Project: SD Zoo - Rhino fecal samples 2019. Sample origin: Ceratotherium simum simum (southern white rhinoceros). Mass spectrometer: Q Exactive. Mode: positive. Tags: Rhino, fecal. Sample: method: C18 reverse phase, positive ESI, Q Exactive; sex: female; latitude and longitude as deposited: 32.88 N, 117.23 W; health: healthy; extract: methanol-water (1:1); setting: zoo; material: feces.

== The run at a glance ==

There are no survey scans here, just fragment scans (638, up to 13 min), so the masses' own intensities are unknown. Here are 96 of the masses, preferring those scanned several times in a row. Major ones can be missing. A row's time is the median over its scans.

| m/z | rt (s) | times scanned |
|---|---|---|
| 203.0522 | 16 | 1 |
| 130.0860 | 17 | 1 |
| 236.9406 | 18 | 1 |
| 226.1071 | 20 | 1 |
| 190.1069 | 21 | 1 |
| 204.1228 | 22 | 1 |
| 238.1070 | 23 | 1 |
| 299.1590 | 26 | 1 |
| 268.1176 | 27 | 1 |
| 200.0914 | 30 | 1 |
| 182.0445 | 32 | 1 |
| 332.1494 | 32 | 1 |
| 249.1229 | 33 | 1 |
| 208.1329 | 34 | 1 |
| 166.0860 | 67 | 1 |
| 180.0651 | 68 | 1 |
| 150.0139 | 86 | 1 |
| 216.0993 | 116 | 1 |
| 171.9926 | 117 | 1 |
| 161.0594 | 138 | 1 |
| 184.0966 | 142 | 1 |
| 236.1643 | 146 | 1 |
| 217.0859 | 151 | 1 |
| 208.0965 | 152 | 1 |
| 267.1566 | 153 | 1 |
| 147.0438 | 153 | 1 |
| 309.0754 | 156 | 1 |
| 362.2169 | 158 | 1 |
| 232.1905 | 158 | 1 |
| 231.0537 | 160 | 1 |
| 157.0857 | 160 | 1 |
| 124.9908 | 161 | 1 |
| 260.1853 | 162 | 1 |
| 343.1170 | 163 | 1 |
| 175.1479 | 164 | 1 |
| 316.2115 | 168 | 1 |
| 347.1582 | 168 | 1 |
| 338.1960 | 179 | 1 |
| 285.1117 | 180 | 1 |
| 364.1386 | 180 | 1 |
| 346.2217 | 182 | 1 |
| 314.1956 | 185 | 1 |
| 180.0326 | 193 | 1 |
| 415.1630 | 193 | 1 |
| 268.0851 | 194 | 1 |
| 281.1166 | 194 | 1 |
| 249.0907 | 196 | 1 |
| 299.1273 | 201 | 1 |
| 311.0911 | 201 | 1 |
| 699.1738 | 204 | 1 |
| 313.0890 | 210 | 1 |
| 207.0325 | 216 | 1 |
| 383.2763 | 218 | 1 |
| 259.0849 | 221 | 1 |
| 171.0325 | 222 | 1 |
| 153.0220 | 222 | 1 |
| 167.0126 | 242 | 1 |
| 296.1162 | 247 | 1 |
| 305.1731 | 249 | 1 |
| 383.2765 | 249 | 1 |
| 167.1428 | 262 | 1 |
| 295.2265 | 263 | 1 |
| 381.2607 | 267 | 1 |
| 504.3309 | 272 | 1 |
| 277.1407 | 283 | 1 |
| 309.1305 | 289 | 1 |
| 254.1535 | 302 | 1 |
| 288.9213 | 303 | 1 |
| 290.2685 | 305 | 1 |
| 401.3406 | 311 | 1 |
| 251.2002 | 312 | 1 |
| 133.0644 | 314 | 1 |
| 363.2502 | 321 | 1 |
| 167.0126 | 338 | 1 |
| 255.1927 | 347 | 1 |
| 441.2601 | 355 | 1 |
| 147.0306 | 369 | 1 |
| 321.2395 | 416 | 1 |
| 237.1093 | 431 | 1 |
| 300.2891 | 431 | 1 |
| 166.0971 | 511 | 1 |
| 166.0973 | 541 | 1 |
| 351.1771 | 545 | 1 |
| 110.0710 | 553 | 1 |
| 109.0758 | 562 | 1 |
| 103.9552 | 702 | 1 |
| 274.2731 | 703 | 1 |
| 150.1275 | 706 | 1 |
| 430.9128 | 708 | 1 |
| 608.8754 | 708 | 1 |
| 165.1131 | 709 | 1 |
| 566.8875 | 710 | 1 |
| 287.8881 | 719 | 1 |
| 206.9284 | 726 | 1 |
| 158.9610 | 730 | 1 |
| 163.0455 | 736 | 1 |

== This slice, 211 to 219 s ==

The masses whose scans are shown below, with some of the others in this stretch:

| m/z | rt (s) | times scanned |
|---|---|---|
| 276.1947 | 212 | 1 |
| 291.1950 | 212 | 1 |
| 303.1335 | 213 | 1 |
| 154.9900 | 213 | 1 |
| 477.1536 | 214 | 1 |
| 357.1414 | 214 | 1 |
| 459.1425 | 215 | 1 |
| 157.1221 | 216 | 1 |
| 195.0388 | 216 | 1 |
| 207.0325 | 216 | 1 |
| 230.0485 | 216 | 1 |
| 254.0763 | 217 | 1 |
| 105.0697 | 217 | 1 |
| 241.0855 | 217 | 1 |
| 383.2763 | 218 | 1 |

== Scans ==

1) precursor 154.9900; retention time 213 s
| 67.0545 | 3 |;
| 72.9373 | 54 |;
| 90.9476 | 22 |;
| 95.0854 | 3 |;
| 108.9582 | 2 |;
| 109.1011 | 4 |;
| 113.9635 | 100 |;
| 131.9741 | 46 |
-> Reads as inorganic or metal-containing ion. Estimated probability 0.80.

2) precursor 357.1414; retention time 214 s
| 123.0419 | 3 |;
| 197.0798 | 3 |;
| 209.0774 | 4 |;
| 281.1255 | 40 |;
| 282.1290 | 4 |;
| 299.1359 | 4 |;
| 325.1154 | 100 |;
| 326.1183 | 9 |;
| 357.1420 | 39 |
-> Ion C17H22N2NaO5+, likely [M+Na]+ of C17H22N2O5; structure open. Estimated probability 0.80. Likely class: Carboxylic acids and derivatives.
Peaks: 357.1420 precursor | 325.1154 C16H18N2NaO4+ loss of CH4O | 299.1359 C15H20N2NaO3+ loss of C2H2O2 | 281.1255 C15H18N2NaO2+ loss of C2H4O3

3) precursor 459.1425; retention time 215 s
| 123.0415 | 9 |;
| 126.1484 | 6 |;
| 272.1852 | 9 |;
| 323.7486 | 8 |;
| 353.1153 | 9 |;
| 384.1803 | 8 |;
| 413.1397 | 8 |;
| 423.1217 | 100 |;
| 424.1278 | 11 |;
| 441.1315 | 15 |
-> Tentative composition C27H23O7+. Another ion of the same compound would help confirm this. Estimated probability 0.82.
Peaks: 441.1315 C27H21O6+ loss of H2O | 423.1217 C27H19O5+ loss of 2 H2O

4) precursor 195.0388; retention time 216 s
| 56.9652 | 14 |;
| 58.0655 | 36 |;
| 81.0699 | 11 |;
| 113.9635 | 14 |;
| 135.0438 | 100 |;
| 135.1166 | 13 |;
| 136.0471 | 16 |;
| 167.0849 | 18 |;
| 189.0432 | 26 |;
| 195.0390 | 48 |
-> No formula scored well. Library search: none.

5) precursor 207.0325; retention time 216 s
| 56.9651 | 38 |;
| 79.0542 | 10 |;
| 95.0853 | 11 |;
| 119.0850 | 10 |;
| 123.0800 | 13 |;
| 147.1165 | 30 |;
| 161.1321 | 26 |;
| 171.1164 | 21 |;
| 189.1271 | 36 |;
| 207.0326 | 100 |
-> Fragments with one fitting formula: 79.0542 C6H7+. No formula scored well. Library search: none.

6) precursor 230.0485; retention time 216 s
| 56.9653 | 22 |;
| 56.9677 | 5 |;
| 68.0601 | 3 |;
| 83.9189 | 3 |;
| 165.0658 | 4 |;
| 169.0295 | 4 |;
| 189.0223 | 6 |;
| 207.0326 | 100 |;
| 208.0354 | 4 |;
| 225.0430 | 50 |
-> Reads as siloxane background ion. Estimated probability 0.95.

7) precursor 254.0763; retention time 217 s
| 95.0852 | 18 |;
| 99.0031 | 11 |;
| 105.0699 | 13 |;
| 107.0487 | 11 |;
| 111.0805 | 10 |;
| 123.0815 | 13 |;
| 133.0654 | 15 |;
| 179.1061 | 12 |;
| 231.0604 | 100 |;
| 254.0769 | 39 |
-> Fragments with one fitting formula: 107.0487 C7H7O+. No formula scored well. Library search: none.

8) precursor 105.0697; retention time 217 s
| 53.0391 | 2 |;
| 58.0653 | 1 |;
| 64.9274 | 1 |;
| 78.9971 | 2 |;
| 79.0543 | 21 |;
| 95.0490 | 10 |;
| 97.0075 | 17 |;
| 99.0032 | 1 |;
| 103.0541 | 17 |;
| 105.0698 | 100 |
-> The ion is C8H9+.

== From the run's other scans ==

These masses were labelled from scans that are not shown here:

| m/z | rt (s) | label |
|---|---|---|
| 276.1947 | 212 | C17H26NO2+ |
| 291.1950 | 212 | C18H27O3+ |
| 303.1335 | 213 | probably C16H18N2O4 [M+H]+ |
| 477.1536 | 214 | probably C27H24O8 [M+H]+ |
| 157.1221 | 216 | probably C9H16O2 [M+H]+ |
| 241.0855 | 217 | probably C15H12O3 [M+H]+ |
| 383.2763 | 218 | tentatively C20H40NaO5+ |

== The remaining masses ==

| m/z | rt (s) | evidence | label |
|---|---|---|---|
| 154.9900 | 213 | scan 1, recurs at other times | probably an inorganic or metal-containing ion (perhaps background, or a peak's tail) |
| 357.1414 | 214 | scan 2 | probably C17H22N2O5 [M+Na]+ |
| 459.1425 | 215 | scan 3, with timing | probably [M+H-H2O]+ of the molecule that gives 477.1536 (C27H24O8) |
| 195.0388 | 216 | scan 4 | unassigned |
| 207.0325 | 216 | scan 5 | unassigned |
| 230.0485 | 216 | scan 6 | probably a siloxane background ion |
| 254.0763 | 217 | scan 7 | unassigned |
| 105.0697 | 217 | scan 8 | probably C8H9+ |

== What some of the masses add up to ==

- At 214 s, 2 masses probably come from one molecule, C27H24O8: 477.1536 [M+H]+ and 459.1425 [M+H-H2O]+.